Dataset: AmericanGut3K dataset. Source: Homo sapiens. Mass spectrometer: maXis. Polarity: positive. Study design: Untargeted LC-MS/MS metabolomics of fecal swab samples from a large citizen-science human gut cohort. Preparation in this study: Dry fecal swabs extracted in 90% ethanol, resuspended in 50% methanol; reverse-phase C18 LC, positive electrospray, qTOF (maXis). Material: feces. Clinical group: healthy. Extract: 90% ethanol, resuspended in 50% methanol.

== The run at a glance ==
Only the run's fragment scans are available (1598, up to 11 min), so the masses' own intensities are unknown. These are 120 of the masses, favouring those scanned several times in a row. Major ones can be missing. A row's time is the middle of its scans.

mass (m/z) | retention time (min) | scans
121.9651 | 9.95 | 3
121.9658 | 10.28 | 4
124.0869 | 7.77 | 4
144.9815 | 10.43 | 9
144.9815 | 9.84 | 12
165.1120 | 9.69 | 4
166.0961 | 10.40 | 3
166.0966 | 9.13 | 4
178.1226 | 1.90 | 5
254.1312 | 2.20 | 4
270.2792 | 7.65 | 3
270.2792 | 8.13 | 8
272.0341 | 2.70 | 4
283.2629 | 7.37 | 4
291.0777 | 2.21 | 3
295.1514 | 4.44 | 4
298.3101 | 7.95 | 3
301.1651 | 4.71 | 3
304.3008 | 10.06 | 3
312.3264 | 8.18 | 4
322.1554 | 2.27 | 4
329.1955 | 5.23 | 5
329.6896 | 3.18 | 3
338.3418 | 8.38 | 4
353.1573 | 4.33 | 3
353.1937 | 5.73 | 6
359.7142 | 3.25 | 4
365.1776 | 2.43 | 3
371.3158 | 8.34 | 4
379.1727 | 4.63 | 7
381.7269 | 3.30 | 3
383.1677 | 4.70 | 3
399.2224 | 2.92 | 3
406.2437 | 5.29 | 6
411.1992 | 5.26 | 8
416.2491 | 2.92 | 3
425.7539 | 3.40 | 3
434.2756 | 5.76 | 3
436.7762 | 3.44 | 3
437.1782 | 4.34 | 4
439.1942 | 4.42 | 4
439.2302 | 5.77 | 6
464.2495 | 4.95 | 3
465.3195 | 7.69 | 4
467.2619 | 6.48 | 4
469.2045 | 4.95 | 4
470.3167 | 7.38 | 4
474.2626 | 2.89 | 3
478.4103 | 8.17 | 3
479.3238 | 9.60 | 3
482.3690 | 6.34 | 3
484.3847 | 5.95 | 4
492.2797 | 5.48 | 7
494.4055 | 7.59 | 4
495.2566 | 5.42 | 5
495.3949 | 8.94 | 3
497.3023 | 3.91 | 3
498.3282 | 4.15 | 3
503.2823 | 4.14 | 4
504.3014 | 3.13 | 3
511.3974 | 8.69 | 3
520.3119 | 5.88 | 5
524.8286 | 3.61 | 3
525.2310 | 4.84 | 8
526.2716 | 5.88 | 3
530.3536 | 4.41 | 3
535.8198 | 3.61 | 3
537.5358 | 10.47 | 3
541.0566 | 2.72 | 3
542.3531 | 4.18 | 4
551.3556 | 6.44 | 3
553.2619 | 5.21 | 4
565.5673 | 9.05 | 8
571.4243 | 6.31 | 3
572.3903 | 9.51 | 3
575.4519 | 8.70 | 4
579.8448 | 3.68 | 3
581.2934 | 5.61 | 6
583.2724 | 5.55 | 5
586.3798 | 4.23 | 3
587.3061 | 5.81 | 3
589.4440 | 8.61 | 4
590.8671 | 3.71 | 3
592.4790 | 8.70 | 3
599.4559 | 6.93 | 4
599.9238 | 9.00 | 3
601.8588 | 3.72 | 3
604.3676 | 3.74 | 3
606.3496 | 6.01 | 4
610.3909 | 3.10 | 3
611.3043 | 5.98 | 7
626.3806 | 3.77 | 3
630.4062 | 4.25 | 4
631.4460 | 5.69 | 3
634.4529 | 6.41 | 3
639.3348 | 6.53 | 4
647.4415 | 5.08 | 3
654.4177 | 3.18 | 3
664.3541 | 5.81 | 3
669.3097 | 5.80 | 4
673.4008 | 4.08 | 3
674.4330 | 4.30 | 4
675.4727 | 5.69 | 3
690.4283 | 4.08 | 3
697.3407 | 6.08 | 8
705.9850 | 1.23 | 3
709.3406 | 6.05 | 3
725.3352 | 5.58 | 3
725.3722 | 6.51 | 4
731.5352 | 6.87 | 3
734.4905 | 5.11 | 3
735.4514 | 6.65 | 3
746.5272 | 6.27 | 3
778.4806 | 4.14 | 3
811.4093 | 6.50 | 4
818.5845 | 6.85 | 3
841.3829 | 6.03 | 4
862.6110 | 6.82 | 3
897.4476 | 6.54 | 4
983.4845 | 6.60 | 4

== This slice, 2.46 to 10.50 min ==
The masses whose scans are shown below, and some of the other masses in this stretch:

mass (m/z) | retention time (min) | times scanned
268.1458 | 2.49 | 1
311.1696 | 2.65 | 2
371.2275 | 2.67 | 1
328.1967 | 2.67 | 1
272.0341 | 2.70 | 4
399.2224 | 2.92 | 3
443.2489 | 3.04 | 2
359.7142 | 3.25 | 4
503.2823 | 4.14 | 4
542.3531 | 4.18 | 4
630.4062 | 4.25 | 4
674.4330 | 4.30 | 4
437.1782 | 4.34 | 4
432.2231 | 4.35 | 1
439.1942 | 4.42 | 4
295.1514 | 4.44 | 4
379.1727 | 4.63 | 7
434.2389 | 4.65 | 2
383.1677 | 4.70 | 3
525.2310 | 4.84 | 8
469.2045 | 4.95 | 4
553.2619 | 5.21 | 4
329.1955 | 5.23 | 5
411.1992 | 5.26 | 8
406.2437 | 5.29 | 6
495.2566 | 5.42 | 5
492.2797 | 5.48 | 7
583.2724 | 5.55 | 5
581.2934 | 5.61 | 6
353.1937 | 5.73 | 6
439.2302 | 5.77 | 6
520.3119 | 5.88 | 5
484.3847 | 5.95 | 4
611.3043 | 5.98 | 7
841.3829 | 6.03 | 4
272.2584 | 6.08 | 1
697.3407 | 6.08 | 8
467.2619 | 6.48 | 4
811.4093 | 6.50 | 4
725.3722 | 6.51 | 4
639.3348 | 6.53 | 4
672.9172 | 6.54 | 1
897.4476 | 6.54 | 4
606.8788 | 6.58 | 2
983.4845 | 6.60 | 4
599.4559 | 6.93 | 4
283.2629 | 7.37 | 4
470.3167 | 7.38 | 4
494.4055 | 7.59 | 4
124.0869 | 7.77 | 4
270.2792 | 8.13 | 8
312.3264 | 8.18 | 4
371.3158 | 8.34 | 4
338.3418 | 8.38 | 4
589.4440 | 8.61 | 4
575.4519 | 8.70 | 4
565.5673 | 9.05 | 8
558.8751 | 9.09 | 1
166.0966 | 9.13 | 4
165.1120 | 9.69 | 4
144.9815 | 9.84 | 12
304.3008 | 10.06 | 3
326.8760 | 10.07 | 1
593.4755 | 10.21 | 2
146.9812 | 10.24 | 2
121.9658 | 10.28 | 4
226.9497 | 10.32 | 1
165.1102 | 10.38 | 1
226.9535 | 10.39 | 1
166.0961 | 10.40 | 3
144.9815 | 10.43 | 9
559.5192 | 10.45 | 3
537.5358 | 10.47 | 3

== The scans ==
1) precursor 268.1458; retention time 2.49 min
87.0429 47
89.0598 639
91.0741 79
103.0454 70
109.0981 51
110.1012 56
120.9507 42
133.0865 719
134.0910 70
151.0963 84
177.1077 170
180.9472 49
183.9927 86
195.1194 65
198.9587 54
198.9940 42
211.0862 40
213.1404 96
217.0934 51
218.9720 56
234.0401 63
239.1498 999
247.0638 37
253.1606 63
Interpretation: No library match. No formula scored well.

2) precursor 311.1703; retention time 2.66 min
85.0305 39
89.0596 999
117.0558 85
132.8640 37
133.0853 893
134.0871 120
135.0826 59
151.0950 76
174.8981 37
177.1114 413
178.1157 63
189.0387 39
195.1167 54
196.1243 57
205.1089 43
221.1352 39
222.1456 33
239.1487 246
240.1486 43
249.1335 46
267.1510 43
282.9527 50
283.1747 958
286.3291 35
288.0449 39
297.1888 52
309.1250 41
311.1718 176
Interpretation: [M+H]+ of C13H26O8; best candidate, uncertain: O=COCCOCCOCCOCCOCCOCCO. Confidence 0.68.
Structure candidates for C13H26O8 [M+H]+, most likely first: O=COCCOCCOCCOCCOCCOCCO, p=68%; other, p=32%
Assigned peaks: 89.0596 C4H9O2+; 239.1487 C10H23O6+ loss of C3H4O2; 249.1335 C11H21O6+ loss of C2H6O2; 283.1747 C12H27O7+ loss of CO; 311.1718 C13H27O8+ (precursor)

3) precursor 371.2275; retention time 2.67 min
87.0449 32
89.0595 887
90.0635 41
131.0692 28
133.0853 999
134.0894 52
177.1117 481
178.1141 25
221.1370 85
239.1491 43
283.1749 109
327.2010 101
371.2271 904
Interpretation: Octaethylene glycol, OCCOCCOCCOCCOCCOCCOCCOCCO; C16H34O9, [M+H]+. No standard was run. Confidence 0.90.
Structure candidates for C16H34O9 [M+H]+, most likely first: Octaethylene glycol, OCCOCCOCCOCCOCCOCCOCCOCCO, p=90%; other, p=10%
Assigned peaks: 89.0595 C4H9O2+ from *CCOCCO; 221.1370 C10H21O5+ from *CCOCCOCCOCCOCCO; 239.1491 C10H23O6+ from *OCCOCCOCCOCCOCCO; 283.1749 C12H27O7+ from *OCCOCCOCCOCCOCCOCCO; 327.2010 C14H31O8+ loss of C2H4O; 371.2271 C16H35O9+ (precursor)

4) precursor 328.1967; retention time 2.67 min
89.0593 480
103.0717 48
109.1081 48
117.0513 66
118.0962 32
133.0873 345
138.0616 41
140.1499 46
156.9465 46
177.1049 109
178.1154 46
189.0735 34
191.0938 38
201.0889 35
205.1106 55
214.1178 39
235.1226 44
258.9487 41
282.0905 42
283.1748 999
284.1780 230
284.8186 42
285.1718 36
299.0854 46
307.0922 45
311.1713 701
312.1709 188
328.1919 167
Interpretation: Appears at about the same time as scan 2, and the two masses fit one molecule, C13H26O8, as [M+H]+ there and [M+NH4]+ here. That would make the ion C13H30NO8+.
Assigned peaks: 89.0593 C4H9O2+; 283.1748 C12H27O7+ loss of CH3NO; 311.1713 C13H27O8+ loss of NH3

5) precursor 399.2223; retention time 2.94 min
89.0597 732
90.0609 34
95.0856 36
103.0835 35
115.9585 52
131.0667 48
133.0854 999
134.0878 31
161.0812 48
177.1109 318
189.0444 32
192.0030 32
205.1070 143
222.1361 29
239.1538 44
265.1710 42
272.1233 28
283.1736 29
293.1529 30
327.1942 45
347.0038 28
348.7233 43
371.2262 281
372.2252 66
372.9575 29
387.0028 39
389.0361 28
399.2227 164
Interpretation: C17H35O10+; most likely C17H34O10 as [M+H]+. No structure assigned. Confidence 0.93.
Structure candidates for C17H34O10 [M+H]+, most likely first: O=COCCOCCOCCOCCOCCOCCOCCOCCO (in silico), p=18%; O=C(O)CCOCCOCCOCCOCCOCCOCCOCCO, p=9%; other, p=73%
Assigned peaks: 89.0597 C4H9O2+; 161.0812 C7H13O4+; 205.1070 C9H17O5+; 371.2262 C16H35O9+ loss of CO; 399.2227 C17H35O10+ (precursor)

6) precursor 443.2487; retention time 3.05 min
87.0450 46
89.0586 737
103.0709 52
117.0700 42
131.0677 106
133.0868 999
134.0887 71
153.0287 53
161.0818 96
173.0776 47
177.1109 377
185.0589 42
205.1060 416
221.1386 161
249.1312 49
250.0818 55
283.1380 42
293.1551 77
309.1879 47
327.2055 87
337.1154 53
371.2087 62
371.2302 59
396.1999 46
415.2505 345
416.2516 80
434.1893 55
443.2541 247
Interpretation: C19H39O11+; most likely C19H38O11 as [M+H]+. No structure assigned. A better scan would help confirm this. Confidence 0.74.
Structure candidates for C19H38O11 [M+H]+, most likely first: O=C(O)CCOCCOCCOCCOCCOCCOCCOCCOCCO, p=31%; COC(=O)COCCOCCOCCOCCOCCOCCOCCOCCO, p=7%; other, p=62%
Assigned peaks: 89.0586 C4H9O2+; 117.0700 C9H9+; 185.0589 C12H9O2+; 205.1060 C9H17O5+; 221.1386 C10H21O5+; 249.1312 C11H21O6+; 283.1380 C11H23O8+; 415.2505 C18H39O10+ loss of CO

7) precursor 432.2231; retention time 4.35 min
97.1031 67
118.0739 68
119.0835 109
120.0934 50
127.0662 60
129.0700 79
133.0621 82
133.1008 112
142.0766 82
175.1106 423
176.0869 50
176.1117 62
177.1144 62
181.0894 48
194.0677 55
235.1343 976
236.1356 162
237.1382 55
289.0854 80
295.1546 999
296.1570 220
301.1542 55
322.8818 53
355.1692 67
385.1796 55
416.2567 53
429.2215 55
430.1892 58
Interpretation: Ion formula C20H34NO9+; adduct and structure open. Confidence 1.00. Likely class: Carboxylic acids and derivatives.
Assigned peaks: 129.0700 C10H9+; 175.1106 C12H15O+; 235.1343 C17H17N+•; 295.1546 C16H23O5+

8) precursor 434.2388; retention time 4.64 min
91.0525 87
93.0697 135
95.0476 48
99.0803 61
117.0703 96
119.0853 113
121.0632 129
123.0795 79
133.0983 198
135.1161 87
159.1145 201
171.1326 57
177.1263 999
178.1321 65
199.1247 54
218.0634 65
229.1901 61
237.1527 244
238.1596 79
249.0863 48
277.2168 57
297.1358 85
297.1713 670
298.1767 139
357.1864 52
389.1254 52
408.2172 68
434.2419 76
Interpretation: Ion formula C20H36NO9+; adduct and structure open. Confidence 0.99. Likely class: Carboxylic acids and derivatives.
Assigned peaks: 93.0697 C7H9+; 99.0803 C6H11O+; 117.0703 C9H9+; 119.0853 C9H11+; 123.0795 C8H11O+; 135.1161 C10H15+; 177.1263 C12H17O+; 238.1596 C17H20N+; 277.2168 C18H29O2+; 297.1713 C19H23NO2+•; 434.2419 C20H36NO9+ (precursor)

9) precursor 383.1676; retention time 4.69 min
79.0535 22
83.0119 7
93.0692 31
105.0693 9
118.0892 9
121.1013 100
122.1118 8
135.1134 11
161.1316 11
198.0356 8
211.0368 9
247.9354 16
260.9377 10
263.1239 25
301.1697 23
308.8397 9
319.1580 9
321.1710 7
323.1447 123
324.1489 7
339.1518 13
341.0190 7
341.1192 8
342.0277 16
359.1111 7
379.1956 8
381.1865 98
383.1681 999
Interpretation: C17H28NaO8+; most likely C17H28O8 as [M+Na]+. No structure assigned. Confidence 0.94.
Assigned peaks: 79.0535 C6H7+; 83.0119 C4H3O2+; 93.0692 C7H9+; 105.0693 C8H9+; 121.1013 C9H13+; 161.1316 C12H17+; 263.1239 C13H20NaO4+; 323.1447 C15H24NaO6+ loss of C2H4O2; 341.1192 C14H22NaO8+ loss of C3H6; 383.1681 C17H28NaO8+ (precursor)

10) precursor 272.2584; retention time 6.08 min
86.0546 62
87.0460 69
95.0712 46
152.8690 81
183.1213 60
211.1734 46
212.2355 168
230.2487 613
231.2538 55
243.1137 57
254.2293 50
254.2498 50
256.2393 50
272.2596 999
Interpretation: Ion formula C16H34NO2+; adduct and structure open. Confidence 0.97.
Assigned peaks: 212.2355 C14H30N+ loss of C2H4O2; 230.2487 C14H32NO+ loss of C2H2O; 272.2596 C16H34NO2+ (precursor)

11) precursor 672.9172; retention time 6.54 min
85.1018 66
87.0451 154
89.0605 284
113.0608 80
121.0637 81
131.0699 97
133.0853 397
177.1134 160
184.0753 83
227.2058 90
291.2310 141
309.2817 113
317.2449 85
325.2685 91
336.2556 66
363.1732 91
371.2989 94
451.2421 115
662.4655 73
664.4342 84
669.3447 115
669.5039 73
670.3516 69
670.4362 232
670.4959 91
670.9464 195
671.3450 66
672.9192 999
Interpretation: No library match. No formula scored well. Small ions: 89.0605 C4H9O2+, 85.1018 C6H13+. Commonly read as 89.0605 (polyethylene glycol unit), though other structures fit.

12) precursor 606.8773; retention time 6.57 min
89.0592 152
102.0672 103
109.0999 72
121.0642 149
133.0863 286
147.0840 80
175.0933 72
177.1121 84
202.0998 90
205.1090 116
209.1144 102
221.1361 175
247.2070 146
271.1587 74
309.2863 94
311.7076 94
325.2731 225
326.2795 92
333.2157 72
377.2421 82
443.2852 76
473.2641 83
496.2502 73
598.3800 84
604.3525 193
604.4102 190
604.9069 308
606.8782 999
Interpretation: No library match. No formula scored well. Small ions: 89.0592 C4H9O2+. Commonly read as 89.0592 (polyethylene glycol unit), though other structures fit.

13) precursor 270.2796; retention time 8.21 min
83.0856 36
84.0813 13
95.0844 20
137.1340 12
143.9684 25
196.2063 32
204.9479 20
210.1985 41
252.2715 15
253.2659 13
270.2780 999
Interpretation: Ion formula C17H36NO+; adduct and structure open. Confidence 0.97.
Assigned peaks: 83.0856 C6H11+; 84.0813 C5H10N+; 95.0844 C7H11+; 196.2063 C13H26N+ loss of C4H10O; 270.2780 C17H36NO+ (precursor)

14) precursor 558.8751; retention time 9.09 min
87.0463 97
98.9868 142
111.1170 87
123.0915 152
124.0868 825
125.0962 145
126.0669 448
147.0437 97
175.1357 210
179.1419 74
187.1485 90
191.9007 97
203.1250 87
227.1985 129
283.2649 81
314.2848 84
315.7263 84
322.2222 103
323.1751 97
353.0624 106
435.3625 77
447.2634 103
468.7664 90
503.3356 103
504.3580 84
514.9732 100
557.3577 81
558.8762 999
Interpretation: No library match. No formula scored well. Small ions: 125.0962 C8H13O+, 123.0915 C7H11N2+, 111.1170 C8H15+.

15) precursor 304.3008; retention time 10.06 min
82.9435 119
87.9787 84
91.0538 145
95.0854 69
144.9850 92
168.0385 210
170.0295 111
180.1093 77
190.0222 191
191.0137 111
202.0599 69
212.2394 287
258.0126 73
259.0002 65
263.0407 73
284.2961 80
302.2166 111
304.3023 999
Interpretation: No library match. No formula scored well. Small ions: 95.0854 C7H11+, 91.0538 C7H7+. Commonly read as 91.0538 (benzyl or tropylium), though other structures fit.

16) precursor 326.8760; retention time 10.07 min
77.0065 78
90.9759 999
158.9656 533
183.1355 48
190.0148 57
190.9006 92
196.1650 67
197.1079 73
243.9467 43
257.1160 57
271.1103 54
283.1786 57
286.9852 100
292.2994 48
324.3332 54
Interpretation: Reads as inorganic or metal-containing ion. Confidence 0.80.

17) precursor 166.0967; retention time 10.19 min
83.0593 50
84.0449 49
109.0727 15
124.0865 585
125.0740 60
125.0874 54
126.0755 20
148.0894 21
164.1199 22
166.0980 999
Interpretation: C8H12N3O+; most likely C8H11N3O as [M+H]+. No structure assigned. Confidence 0.89.
Structure candidates for C8H11N3O [M+H]+, most likely first: CC(=O)Nc1ccc(C)c(N)n1 (in silico), p=8%; CC(=O)Nc1cc(C)cc(N)n1 (in silico), p=4%; CC(=O)Nc1nc(N)ccc1C (in silico), p=3%; other, p=85%
Assigned peaks: 83.0593 C4H7N2+ loss of C4H5NO; 84.0449 C4H6NO+ loss of C4H6N2; 124.0865 C6H10N3+ loss of C2H2O; 166.0980 C8H12N3O+ (precursor)

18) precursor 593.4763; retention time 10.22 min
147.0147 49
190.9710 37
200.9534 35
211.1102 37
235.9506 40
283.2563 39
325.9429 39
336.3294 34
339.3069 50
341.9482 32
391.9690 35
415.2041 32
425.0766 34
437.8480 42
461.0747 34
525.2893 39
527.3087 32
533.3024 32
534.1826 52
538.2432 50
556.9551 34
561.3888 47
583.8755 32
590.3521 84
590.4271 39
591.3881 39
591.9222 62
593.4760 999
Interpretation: Best ion formula, uncertain: C36H65O6+. A better scan would help confirm this.

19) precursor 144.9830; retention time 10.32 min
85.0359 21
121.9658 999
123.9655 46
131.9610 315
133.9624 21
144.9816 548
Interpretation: Reads as inorganic or metal-containing ion. Confidence 0.80.

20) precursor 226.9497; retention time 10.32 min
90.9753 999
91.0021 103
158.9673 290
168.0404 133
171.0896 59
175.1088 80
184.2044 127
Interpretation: Reads as salt cluster ion. A better scan would help confirm this. Confidence 0.92.

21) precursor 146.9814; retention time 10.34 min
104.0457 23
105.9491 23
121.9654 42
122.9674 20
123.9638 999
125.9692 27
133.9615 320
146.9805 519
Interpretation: Reads as inorganic or metal-containing ion. Confidence 0.80.

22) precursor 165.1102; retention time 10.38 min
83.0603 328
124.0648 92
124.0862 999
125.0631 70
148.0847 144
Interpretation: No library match. No formula scored well. Small ions: 83.0603 C4H7N2+.

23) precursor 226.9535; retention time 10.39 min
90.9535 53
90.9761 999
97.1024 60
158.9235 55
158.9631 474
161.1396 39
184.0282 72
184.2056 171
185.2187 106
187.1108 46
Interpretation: Reads as salt cluster ion. Confidence 0.97.

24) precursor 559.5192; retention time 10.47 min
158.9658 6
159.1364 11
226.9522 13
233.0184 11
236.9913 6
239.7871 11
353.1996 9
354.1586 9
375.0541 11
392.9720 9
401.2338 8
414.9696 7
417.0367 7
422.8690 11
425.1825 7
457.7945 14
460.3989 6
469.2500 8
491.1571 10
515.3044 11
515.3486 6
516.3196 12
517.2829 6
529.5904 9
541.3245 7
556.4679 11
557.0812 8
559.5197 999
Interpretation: Best ion formula, uncertain: C34H68N2NaO2+. This ion alone may not settle the call.

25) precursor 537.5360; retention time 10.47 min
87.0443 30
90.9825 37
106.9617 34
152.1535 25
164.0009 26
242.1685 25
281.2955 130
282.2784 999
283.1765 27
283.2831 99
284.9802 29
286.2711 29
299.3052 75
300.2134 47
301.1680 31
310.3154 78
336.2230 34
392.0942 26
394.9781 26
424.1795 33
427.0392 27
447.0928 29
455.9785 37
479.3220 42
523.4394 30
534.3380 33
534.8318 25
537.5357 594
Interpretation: C34H69N2O2+; most likely C34H68N2O2 as [M+H]+. No structure assigned. Confidence 0.83.
Structure candidates for C34H68N2O2 [M+H]+, most likely first: N-[2-(hexadecanoylamino)ethyl]hexadecanamide, CCCCCCCCCCCCCCCC(=O)NCCNC(=O)CCCCCCCCCCCCCCC, p=38%; 2-hexyl-N-[2-(2-hexyldecanoylamino)ethyl]decanamide, CCCCCCCCC(CCCCCC)C(=O)NCCNC(=O)C(CCCCCC)CCCCCCCC, p=4%; other, p=58%
Assigned peaks: 281.2955 C18H37N2+; 282.2784 C18H36NO+; 299.3052 C18H39N2O+; 537.5357 C34H69N2O2+ (precursor)

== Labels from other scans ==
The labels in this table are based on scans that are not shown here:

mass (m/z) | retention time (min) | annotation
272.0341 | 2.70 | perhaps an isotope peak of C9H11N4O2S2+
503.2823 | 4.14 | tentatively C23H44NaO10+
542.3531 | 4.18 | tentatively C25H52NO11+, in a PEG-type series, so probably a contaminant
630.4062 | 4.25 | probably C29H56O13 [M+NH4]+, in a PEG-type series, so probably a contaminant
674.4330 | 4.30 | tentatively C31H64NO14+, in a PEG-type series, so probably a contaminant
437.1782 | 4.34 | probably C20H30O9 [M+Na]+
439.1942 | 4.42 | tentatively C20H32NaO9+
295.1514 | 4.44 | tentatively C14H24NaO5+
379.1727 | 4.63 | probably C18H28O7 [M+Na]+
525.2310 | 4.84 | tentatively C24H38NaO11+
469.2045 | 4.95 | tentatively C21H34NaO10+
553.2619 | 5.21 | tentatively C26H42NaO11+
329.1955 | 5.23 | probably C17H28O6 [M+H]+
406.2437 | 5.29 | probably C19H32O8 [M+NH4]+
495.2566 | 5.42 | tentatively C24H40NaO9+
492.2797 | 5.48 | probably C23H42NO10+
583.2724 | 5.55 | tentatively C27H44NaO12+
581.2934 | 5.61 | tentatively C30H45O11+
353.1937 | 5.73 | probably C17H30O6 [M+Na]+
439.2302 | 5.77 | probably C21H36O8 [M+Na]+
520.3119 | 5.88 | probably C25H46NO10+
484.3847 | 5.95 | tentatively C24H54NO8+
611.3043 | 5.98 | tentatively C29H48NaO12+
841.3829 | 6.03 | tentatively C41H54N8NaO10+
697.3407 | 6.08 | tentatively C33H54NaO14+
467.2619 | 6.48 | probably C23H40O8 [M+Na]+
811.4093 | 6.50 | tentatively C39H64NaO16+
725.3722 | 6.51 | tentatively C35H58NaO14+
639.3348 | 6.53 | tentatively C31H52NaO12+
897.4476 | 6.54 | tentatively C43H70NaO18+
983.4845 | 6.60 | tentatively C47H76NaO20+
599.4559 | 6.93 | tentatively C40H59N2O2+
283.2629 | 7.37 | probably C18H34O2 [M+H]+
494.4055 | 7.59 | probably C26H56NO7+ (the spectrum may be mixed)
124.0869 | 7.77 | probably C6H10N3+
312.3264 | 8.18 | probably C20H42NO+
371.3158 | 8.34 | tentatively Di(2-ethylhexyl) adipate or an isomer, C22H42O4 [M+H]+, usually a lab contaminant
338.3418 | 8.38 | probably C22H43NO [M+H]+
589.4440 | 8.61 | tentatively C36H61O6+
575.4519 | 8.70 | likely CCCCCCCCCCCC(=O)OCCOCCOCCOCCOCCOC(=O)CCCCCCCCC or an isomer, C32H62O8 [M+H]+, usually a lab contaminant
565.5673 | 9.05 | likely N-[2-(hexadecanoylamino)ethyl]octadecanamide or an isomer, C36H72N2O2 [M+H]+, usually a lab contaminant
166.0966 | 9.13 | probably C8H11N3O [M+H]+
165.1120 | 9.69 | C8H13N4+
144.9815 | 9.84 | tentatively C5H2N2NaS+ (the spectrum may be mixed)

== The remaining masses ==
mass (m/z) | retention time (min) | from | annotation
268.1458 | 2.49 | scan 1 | unknown
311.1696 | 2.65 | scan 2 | tentatively O=COCCOCCOCCOCCOCCOCCO, C13H26O8 [M+H]+, usually a lab contaminant
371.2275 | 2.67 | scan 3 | Octaethylene glycol, C16H34O9 [M+H]+, usually a lab contaminant
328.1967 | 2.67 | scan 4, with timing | probably [M+NH4]+ of the molecule that gives 311.1696 (tentatively O=COCCOCCOCCOCCOCCOCCO), usually a lab contaminant
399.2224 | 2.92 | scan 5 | probably C17H34O10 [M+H]+, in a PEG-type series, so probably a contaminant
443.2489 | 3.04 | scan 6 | probably C19H38O11 [M+H]+, in a PEG-type series, so probably a contaminant
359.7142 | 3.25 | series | probably an ethoxylated polymer, in a series 44.026 Da apart in neutral mass
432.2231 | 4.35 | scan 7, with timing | probably [M+NH4]+ of the molecule that gives 437.1782 (C20H30O9)
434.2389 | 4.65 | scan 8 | C20H36NO9+
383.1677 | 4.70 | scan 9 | probably C17H28O8 [M+Na]+
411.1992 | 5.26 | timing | probably [M+Na]+ of the molecule that gives 406.2437 (C19H32O8)
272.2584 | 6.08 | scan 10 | C16H34NO2+
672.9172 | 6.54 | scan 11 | unknown
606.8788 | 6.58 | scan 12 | unknown
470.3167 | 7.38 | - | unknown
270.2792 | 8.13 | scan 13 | C17H36NO+
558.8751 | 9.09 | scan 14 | unknown
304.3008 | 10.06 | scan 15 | unknown
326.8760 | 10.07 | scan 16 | probably an inorganic or metal-containing ion
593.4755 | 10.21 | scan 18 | tentatively C36H65O6+
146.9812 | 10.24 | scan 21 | probably an inorganic or metal-containing ion
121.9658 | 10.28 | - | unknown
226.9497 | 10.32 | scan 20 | probably a salt cluster ion
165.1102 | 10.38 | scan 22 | unknown
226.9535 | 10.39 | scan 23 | probably a salt cluster ion
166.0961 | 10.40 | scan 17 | probably C8H11N3O [M+H]+
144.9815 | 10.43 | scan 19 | probably an inorganic or metal-containing ion
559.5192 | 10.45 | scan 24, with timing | probably [M+Na]+ of the molecule that gives 537.5358 (C34H68N2O2)
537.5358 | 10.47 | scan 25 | probably C34H68N2O2 [M+H]+

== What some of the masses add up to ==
- At 2.65 min, 2 masses probably come from one molecule, tentatively O=COCCOCCOCCOCCOCCOCCO (C13H26O8), usually a lab contaminant: 311.1696 [M+H]+ and 328.1967 [M+NH4]+.
- At 4.34 min, 2 masses probably come from one molecule, C20H30O9: 437.1782 [M+Na]+ and 432.2231 [M+NH4]+.
- At 5.29 min, 2 masses probably come from one molecule, C19H32O8: 406.2437 [M+NH4]+ and 411.1992 [M+Na]+.
- At 10.47 min, 2 masses probably come from one molecule, C34H68N2O2: 537.5358 [M+H]+ and 559.5192 [M+Na]+.